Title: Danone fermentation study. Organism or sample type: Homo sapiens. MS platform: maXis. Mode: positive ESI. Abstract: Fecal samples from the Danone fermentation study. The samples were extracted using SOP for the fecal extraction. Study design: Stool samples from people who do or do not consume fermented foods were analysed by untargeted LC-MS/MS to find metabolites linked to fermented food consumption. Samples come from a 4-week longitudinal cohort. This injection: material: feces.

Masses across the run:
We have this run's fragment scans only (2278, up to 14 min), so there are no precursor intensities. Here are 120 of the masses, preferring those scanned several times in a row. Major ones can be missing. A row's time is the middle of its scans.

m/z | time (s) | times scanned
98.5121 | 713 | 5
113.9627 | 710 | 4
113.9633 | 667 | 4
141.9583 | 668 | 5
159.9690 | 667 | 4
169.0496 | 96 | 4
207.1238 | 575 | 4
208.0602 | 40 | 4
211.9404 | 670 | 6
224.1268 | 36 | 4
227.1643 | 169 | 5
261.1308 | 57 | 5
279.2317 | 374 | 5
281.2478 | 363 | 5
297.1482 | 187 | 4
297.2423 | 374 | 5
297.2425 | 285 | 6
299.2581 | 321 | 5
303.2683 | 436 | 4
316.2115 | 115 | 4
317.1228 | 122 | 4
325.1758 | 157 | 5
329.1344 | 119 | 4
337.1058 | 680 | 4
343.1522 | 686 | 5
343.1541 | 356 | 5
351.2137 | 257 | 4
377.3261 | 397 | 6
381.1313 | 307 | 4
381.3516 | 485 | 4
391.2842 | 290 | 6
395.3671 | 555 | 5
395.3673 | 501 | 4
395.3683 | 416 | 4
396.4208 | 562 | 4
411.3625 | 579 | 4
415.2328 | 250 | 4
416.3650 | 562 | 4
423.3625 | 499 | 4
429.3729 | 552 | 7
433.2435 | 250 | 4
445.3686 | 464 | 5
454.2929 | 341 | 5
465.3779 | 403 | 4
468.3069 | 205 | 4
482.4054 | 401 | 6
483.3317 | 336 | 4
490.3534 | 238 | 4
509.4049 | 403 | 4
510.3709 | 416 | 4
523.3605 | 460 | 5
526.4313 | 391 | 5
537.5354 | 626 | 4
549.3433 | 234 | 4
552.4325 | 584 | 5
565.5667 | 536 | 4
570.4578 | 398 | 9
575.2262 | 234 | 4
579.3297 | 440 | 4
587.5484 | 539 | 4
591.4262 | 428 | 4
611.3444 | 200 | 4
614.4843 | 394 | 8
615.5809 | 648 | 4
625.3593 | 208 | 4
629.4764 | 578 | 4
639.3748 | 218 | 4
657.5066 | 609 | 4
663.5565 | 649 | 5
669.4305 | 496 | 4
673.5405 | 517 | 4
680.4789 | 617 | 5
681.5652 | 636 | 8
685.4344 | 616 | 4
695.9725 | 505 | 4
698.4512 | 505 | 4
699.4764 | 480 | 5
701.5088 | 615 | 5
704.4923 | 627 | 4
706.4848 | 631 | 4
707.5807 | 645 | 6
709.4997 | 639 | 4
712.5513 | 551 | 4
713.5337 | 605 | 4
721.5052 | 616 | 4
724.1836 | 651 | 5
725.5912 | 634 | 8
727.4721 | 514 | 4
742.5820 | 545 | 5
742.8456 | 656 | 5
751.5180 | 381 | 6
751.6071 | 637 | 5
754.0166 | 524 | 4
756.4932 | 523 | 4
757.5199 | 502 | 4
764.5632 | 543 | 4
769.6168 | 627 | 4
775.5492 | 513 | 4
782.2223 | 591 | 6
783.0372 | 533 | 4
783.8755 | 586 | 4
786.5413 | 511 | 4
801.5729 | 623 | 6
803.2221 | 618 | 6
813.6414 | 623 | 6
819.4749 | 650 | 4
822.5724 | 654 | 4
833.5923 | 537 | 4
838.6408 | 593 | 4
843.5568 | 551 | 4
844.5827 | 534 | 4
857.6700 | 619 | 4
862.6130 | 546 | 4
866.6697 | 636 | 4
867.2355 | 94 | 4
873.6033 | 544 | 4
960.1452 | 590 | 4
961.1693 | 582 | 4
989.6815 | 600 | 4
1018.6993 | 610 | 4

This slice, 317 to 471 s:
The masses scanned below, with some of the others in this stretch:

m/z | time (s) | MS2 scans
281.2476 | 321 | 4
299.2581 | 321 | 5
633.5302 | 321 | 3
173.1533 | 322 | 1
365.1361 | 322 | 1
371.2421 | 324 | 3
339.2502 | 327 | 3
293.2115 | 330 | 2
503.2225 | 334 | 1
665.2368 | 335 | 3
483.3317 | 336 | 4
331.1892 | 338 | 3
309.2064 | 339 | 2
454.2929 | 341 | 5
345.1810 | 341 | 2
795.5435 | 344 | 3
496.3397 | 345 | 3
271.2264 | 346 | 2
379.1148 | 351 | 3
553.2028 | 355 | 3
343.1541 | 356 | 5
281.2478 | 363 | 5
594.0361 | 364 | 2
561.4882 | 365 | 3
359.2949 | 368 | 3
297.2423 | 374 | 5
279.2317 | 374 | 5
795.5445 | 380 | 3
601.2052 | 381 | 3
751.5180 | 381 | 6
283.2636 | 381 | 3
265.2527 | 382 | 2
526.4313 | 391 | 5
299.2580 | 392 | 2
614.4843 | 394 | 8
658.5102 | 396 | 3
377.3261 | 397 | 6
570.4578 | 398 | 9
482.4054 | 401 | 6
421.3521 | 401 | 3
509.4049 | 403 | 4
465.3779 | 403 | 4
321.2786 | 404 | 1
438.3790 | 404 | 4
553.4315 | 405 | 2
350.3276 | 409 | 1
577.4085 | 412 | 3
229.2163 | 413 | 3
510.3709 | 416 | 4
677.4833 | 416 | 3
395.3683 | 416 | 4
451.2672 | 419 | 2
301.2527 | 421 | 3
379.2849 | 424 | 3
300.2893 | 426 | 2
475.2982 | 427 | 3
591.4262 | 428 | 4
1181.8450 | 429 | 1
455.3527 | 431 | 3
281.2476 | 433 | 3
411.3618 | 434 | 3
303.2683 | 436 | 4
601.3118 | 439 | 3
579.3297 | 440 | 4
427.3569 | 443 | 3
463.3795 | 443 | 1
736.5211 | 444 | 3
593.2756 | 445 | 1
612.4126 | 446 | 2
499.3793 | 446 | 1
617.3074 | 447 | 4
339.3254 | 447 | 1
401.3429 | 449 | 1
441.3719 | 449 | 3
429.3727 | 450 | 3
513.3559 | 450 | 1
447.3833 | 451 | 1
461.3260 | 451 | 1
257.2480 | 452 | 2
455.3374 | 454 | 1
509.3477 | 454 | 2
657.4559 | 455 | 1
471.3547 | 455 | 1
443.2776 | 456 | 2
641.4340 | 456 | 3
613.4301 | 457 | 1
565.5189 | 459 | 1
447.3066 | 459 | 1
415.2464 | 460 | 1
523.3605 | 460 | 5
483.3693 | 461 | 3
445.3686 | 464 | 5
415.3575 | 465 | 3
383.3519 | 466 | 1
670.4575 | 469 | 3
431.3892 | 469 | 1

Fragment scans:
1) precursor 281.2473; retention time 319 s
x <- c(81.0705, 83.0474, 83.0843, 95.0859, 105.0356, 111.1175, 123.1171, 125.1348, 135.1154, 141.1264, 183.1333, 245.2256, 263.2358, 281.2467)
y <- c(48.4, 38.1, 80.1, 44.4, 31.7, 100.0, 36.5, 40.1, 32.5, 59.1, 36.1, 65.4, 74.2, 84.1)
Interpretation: The ion is C18H33O2+. A better scan would help confirm this. Confidence 0.98.
Peak formulas, by exact mass: 81.0705: C6H9+; 83.0843: C6H11+; 95.0859: C7H11+; 111.1175: C8H15+; 123.1171: C9H15+; 135.1154: C10H15+; 141.1264: C9H17O+; 245.2256: C18H29+ loss of 2 H2O; 263.2358: C18H31O+ loss of H2O; 281.2467: precursor

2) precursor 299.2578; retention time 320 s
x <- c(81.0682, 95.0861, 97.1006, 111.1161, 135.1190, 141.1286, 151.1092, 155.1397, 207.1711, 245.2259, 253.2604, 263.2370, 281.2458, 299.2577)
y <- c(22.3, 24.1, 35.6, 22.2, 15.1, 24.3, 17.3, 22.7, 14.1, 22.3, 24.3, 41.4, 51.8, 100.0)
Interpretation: The ion is C18H35O3+. A better scan would help confirm this.

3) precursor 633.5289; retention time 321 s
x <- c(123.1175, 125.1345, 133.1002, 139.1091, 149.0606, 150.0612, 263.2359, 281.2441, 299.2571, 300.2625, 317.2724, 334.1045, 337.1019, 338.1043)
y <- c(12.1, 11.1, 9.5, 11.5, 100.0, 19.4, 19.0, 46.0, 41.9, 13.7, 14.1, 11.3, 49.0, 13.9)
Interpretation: The ion is C36H73O8+. A better scan would help confirm this.

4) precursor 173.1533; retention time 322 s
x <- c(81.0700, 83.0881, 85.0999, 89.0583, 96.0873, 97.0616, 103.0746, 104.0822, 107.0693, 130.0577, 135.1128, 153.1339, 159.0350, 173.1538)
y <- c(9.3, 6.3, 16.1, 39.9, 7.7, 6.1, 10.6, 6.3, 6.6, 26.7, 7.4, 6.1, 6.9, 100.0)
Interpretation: Likely formula C10H20O2 ([M+H]+, ion C10H21O2+).

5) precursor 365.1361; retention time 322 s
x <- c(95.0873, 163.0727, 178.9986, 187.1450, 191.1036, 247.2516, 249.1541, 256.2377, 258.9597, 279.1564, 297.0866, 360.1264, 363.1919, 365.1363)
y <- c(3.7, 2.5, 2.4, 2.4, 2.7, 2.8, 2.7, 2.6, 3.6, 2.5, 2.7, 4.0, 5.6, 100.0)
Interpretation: Ion formula probably C20H22NaO5+. A better scan would help confirm this.

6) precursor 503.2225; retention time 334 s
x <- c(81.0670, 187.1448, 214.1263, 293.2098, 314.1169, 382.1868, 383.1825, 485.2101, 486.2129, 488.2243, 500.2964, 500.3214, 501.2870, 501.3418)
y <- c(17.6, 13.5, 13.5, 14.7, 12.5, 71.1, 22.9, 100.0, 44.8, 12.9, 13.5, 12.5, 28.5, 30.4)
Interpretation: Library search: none. Formula: undetermined. Losses from the precursor: H2O to 485.2101.

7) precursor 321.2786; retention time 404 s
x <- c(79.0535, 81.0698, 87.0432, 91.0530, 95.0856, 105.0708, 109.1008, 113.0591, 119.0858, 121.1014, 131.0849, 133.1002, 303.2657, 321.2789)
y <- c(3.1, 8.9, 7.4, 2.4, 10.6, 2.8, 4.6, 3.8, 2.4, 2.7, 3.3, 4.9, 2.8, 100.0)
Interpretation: The ion is C21H37O2+. Confidence 1.00.
Peak formulas, by exact mass: 79.0535: C6H7+; 81.0698: C6H9+; 87.0432: C4H7O2+; 91.0530: C7H7+; 95.0856: C7H11+; 109.1008: C8H13+; 113.0591: C6H9O2+; 119.0858: C9H11+; 121.1014: C9H13+; 131.0849: C10H11+; 133.1002: C10H13+; 321.2789: precursor

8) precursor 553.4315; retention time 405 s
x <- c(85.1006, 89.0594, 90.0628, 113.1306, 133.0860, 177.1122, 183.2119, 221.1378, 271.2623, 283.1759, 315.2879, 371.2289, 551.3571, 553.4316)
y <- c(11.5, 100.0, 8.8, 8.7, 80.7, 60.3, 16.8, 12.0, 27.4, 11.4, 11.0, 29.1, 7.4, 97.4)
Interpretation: Likely formula C29H60O9 ([M+H]+, ion C29H61O9+). Confidence 0.96. Likely class: Organooxygen compounds.
Structure candidates for C29H60O9 [M+H]+, most likely first: CCCCCCCCCCCCCOCCOCCOCCOCCOCCOCCOCCOCCO (36%); CC(C)CCCCCCCCCCOCCOCCOCCOCCOCCOCCOCCOCCO (5%); other (59%)
Peak formulas, by exact mass: 85.1006: C6H13+; 89.0594: C4H9O2+; 133.0860: C6H13O3+; 177.1122: C8H17O4+; 221.1378: C10H21O5+; 271.2623: C17H35O2+; 315.2879: C19H39O3+; 553.4316: precursor

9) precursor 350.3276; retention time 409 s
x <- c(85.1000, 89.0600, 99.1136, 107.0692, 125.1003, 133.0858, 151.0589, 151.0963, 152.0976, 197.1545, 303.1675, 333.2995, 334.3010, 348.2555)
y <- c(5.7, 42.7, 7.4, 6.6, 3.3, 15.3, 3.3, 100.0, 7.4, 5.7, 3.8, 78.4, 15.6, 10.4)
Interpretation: Likely formula C19H40O4 ([M+NH4]+, ion C19H44NO4+). Confidence 0.95. Likely class: Organooxygen compounds.
Structure candidates for C19H40O4 [M+NH4]+, most likely first: 2-[2-(2-tridecoxyethoxy)ethoxy]ethanol, CCCCCCCCCCCCCOCCOCCOCCO (50%); other (50%)
Peak formulas, by exact mass: 85.1000: C6H13+; 107.0692: C4H11O3+; 151.0963: C6H15O4+; 333.2995: C19H41O4+ loss of NH3

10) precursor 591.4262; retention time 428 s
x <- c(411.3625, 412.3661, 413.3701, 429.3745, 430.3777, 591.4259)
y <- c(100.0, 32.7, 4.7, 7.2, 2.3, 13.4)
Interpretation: Likely formula C35H58O7 ([M+H]+, ion C35H59O7+). Confidence 0.95.
Structure candidates for C35H58O7 [M+H]+, most likely first: CCC(CCC(C)C1CCC2C3C(=O)C=C4CC(OC5OC(CO)C(O)C(O)C5O)CCC4(C)C3CCC12C)C(C)C (47%); other (53%)
Peak formulas, by exact mass: 411.3625: C29H47O+; 591.4259: precursor

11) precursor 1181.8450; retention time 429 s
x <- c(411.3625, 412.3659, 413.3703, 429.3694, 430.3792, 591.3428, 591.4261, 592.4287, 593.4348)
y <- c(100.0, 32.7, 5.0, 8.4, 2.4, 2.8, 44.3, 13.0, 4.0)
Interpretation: Comes out with scan 10, and the two masses fit one molecule, C35H58O7, as [M+H]+ there and [2M+H]+ here. The ion is then C70H117O14+.
Peak formulas, by exact mass: 411.3625: C29H47O+; 429.3694: C29H49O2+

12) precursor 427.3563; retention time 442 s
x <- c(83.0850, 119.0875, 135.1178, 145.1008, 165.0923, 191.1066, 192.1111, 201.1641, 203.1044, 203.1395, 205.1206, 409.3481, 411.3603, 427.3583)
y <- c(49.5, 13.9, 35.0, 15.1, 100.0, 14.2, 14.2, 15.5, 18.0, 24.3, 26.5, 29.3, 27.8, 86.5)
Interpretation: Ion formula probably C29H47O2+.

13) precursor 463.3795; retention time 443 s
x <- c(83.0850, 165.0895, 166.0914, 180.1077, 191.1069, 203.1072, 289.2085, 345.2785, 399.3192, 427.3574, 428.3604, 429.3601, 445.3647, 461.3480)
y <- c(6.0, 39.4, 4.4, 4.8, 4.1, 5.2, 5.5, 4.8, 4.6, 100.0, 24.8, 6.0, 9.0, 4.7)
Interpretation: Ion formula probably C29H51O4+. A better scan would help confirm this. Confidence 0.82.
Peak formulas, by exact mass: 83.0850: C6H11+; 191.1069: C12H15O2+; 345.2785: C23H37O2+; 427.3574: C29H47O2+ loss of 2 H2O; 445.3647: C29H49O3+ loss of H2O

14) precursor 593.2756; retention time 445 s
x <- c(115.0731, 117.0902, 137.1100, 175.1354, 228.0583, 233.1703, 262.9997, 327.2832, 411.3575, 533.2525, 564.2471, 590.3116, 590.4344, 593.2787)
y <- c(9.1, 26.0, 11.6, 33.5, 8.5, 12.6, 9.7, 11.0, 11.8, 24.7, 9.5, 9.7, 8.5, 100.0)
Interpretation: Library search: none. Formula: undetermined. Losses from the precursor: C2H4O2 to 533.2525.

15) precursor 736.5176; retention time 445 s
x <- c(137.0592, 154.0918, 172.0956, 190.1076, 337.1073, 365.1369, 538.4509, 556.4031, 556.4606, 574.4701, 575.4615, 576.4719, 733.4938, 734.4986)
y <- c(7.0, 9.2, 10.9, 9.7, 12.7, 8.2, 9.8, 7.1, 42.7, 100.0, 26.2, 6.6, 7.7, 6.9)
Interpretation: The ion is C36H75NNaO12+. This ion alone may not settle the call.

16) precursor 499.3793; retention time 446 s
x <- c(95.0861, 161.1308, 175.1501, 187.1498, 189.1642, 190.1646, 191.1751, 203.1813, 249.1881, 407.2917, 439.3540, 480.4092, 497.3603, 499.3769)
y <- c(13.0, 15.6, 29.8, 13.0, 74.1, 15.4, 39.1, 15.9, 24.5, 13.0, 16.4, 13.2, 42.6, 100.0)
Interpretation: Ion formula probably C32H51O4+.

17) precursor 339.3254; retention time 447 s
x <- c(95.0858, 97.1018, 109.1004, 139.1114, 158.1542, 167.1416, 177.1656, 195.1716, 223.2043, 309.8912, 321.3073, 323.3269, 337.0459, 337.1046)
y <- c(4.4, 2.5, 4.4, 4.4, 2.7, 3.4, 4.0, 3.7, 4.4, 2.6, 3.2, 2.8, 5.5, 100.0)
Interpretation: Ion formula probably C22H43O2+. Much of the strong signal is not assigned to this ion.

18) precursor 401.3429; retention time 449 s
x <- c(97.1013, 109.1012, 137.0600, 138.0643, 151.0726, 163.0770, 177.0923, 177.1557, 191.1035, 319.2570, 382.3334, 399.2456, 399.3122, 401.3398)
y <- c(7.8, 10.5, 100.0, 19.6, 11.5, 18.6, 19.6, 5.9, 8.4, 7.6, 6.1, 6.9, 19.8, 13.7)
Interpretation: Ion formula probably C27H45O2+. A better scan would help confirm this. Confidence 0.76.
Peak formulas, by exact mass: 97.1013: C7H13+; 109.1012: C8H13+; 137.0600: C8H9O2+; 401.3398: precursor

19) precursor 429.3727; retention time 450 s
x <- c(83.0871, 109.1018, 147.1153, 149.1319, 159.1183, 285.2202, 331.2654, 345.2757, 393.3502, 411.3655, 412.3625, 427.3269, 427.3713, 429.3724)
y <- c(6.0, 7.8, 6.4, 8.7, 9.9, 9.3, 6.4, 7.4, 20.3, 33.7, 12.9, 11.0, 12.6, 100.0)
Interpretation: The ion is C29H49O2+.

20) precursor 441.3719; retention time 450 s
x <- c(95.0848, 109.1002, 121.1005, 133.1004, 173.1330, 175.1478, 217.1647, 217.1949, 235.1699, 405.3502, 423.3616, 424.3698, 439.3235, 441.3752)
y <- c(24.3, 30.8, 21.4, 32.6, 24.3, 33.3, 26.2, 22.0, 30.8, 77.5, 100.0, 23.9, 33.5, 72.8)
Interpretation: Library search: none. Formula: undetermined. Losses from the precursor: H2O to 423.3616, 2 H2O to 405.3502. By mass alone: 133.1004 C10H13+, 121.1005 C9H13+, 109.1002 C8H13+, 95.0848 C7H11+.

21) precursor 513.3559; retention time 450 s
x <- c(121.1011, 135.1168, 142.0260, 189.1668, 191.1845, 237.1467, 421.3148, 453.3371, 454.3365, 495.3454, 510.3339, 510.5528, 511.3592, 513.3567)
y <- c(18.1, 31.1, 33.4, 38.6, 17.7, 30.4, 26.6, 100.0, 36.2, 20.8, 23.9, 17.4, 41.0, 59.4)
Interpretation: Ion formula probably C32H49O5+.

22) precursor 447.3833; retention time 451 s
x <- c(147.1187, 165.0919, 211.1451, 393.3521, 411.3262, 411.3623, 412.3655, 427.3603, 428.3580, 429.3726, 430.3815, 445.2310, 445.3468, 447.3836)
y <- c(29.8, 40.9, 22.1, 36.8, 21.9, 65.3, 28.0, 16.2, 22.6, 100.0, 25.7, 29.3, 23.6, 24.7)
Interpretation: The ion is C29H51O3+.

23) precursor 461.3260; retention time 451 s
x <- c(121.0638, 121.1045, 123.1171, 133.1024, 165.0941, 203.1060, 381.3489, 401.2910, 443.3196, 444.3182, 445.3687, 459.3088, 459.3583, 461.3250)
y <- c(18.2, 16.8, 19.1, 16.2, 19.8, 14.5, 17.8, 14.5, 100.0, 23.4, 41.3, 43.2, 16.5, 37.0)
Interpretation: Ion formula probably C28H45O5+.

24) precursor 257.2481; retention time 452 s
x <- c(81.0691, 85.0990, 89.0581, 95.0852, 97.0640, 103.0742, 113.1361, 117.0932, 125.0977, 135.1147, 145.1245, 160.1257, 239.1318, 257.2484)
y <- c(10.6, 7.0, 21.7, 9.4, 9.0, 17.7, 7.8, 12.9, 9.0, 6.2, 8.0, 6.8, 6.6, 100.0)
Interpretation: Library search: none. Formula: undetermined.

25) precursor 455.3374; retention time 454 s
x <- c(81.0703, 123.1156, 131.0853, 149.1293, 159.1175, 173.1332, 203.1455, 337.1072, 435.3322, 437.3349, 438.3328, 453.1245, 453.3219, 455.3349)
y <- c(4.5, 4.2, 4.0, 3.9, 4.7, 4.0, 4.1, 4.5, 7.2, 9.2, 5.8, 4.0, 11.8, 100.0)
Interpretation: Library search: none. Formula: undetermined. By mass alone: 131.0853 C10H11+, 81.0703 C6H9+.

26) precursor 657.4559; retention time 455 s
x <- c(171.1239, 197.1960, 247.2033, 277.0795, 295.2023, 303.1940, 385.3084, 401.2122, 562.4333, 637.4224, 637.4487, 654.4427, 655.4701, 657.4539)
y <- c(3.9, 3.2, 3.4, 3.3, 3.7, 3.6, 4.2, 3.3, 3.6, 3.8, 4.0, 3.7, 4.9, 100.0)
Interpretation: The ion is C34H66NaO10+. This ion alone may not settle the call.

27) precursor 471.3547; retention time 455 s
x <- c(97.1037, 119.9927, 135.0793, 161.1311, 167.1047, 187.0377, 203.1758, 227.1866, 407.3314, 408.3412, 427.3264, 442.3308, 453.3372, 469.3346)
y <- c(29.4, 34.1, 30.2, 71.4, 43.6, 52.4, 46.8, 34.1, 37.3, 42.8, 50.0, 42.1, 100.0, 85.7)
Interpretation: Ion formula probably C24H47N4O5+. The call may need more than this one scan.

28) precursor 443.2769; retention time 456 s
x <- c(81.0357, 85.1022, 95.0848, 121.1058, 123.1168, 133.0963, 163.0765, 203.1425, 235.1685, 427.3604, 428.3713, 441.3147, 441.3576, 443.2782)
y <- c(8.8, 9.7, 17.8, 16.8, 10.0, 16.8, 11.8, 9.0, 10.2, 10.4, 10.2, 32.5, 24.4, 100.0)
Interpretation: Ion formula probably C25H40NaO5+. The call may need more than this one scan.

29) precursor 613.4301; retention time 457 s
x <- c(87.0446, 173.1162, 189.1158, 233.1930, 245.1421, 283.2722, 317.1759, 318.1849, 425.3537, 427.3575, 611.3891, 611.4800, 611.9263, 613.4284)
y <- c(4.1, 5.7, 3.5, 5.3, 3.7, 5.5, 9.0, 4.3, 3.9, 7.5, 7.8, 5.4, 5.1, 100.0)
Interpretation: Ion formula probably C32H62NaO9+. This ion alone may not settle the call.

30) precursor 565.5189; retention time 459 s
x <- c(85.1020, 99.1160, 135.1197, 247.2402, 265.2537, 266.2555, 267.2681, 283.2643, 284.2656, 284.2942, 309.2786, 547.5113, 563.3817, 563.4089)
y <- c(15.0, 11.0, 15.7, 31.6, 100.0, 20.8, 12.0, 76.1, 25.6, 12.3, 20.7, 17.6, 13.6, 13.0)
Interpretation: The ion is C36H69O4+. A better scan would help confirm this.

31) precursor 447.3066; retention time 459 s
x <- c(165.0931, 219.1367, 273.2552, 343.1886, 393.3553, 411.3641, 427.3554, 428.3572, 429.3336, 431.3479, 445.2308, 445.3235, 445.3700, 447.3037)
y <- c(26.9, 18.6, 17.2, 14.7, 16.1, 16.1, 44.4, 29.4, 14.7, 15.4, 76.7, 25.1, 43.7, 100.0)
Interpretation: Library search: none. Formula: undetermined.

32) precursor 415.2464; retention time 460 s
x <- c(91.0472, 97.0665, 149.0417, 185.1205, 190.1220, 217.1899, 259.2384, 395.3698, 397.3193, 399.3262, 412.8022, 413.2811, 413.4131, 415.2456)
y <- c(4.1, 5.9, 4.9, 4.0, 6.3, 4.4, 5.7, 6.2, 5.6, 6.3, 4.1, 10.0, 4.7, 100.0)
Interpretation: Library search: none. Formula: undetermined.

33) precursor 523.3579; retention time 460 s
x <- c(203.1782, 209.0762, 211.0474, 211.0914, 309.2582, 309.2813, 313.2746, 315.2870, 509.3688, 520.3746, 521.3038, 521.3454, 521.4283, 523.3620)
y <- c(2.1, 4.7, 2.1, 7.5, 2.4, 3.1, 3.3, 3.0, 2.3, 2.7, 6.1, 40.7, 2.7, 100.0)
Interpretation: Ion formula probably C28H52NaO7+. A better scan would help confirm this.

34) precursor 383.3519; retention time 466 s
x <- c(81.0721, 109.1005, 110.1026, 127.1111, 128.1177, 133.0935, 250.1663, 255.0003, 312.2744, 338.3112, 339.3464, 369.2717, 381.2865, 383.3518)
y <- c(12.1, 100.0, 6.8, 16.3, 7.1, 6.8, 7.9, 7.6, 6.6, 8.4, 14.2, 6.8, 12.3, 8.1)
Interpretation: The ion is C24H47O3+. Confidence 0.94.
Peak formulas, by exact mass: 109.1005: C8H13+; 127.1111: C8H15O+; 383.3518: precursor

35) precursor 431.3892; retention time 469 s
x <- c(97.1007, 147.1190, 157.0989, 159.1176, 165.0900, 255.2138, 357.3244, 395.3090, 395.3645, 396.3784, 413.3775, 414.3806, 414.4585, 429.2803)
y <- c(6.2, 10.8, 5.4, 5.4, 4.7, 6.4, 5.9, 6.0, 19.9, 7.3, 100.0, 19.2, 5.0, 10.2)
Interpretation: The ion is C29H51O2+. Confidence 0.97.
Peak formulas, by exact mass: 97.1007: C7H13+; 165.0900: C10H13O2+; 395.3645: C29H47+ loss of 2 H2O; 413.3775: C29H49O+ loss of H2O

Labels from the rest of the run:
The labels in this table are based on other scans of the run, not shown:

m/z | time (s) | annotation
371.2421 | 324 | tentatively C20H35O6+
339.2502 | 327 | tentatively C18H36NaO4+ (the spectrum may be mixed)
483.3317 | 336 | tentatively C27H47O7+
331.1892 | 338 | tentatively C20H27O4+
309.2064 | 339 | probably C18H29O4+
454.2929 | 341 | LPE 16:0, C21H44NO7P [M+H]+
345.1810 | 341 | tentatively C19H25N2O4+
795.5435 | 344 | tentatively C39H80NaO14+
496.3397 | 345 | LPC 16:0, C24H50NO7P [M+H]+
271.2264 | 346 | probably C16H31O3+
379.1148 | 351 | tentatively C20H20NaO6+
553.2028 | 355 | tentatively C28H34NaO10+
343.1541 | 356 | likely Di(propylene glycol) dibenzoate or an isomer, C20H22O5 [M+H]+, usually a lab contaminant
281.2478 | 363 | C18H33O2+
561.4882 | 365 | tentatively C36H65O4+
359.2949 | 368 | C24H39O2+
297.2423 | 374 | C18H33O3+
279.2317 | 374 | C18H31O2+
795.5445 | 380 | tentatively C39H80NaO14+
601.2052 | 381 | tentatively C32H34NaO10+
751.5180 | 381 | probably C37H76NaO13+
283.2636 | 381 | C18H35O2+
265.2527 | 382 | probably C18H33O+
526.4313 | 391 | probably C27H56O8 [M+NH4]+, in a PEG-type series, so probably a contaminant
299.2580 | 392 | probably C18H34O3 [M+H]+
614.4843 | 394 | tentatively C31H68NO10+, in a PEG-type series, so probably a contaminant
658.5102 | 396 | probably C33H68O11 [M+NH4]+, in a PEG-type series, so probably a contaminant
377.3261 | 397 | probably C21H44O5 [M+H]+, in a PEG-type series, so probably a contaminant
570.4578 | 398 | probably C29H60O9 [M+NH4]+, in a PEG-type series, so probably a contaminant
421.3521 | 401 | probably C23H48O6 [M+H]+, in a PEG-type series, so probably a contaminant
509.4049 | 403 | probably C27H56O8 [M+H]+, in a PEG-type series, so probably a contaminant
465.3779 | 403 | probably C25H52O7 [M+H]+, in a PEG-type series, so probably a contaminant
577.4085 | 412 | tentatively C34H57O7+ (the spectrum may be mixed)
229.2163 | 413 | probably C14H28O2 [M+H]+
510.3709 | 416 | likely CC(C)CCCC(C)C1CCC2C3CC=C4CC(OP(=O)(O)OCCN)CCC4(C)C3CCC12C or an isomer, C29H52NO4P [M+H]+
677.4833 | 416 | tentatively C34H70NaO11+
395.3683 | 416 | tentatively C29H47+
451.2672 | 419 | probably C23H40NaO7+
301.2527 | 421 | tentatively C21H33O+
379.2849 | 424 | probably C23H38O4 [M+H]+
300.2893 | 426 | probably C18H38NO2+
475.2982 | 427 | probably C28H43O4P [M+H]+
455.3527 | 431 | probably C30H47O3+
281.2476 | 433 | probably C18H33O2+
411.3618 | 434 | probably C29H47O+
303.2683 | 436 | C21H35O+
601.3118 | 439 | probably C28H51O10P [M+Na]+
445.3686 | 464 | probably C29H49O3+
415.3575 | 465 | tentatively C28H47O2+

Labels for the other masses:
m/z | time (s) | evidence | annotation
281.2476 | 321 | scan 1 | probably C18H33O2+
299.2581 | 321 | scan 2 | probably C18H35O3+
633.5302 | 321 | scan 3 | probably C36H73O8+
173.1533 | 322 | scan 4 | probably C10H20O2 [M+H]+
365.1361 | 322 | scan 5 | tentatively C20H22NaO5+
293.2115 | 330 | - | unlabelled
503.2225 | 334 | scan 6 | unlabelled
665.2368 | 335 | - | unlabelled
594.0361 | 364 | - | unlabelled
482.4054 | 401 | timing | probably [M+NH4]+ of the molecule that gives 465.3779 (C25H52O7), in a PEG-type series, so probably a contaminant
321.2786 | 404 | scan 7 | C21H37O2+
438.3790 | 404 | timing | probably [M+NH4]+ of the molecule that gives 421.3521 (C23H48O6), in a PEG-type series, so probably a contaminant
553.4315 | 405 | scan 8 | probably C29H60O9 [M+H]+, in a PEG-type series, so probably a contaminant
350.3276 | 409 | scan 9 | probably C19H40O4 [M+NH4]+, in a PEG-type series, so probably a contaminant
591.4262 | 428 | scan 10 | probably C35H58O7 [M+H]+
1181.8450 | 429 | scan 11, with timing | probably [2M+H]+ of the molecule that gives 591.4262 (C35H58O7)
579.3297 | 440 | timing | probably [M+H]+ of the molecule that gives 601.3118 (C28H51O10P)
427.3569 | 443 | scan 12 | tentatively C29H47O2+
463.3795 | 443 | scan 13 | tentatively C29H51O4+
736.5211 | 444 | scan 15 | probably C36H75NNaO12+
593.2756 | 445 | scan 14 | unlabelled
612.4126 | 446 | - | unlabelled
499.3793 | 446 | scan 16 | tentatively C32H51O4+
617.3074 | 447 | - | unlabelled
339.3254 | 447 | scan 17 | tentatively C22H43O2+ (the spectrum may be mixed)
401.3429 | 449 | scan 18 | tentatively C27H45O2+
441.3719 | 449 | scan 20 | unlabelled
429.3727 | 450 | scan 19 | probably C29H49O2+
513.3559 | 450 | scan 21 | tentatively C32H49O5+
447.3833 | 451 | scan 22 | probably C29H51O3+
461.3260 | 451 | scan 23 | tentatively C28H45O5+
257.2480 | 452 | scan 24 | unlabelled
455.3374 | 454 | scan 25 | unlabelled
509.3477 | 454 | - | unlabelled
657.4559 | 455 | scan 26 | probably C34H66NaO10+
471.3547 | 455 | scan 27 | tentatively C24H47N4O5+
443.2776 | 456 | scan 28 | tentatively C25H40NaO5+
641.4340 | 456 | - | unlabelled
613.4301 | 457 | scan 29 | tentatively C32H62NaO9+
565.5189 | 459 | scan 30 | probably C36H69O4+
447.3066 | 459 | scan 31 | unlabelled
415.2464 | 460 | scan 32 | unlabelled
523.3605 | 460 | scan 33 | tentatively C28H52NaO7+
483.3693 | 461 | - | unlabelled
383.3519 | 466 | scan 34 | C24H47O3+
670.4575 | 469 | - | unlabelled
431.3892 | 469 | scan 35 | C29H51O2+

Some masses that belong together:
- At 401 s, 2 masses probably come from one molecule, C23H48O6, in a PEG-type series, so probably a contaminant: 421.3521 [M+H]+ and 438.3790 [M+NH4]+.
- At 403 s, 2 masses probably come from one molecule, C25H52O7, in a PEG-type series, so probably a contaminant: 465.3779 [M+H]+ and 482.4054 [M+NH4]+.
- At 428 s, 2 masses probably come from one molecule, C35H58O7: 591.4262 [M+H]+ and 1181.8450 [2M+H]+.
- At 439 s, 2 masses probably come from one molecule, C28H51O10P: 601.3118 [M+Na]+ and 579.3297 [M+H]+.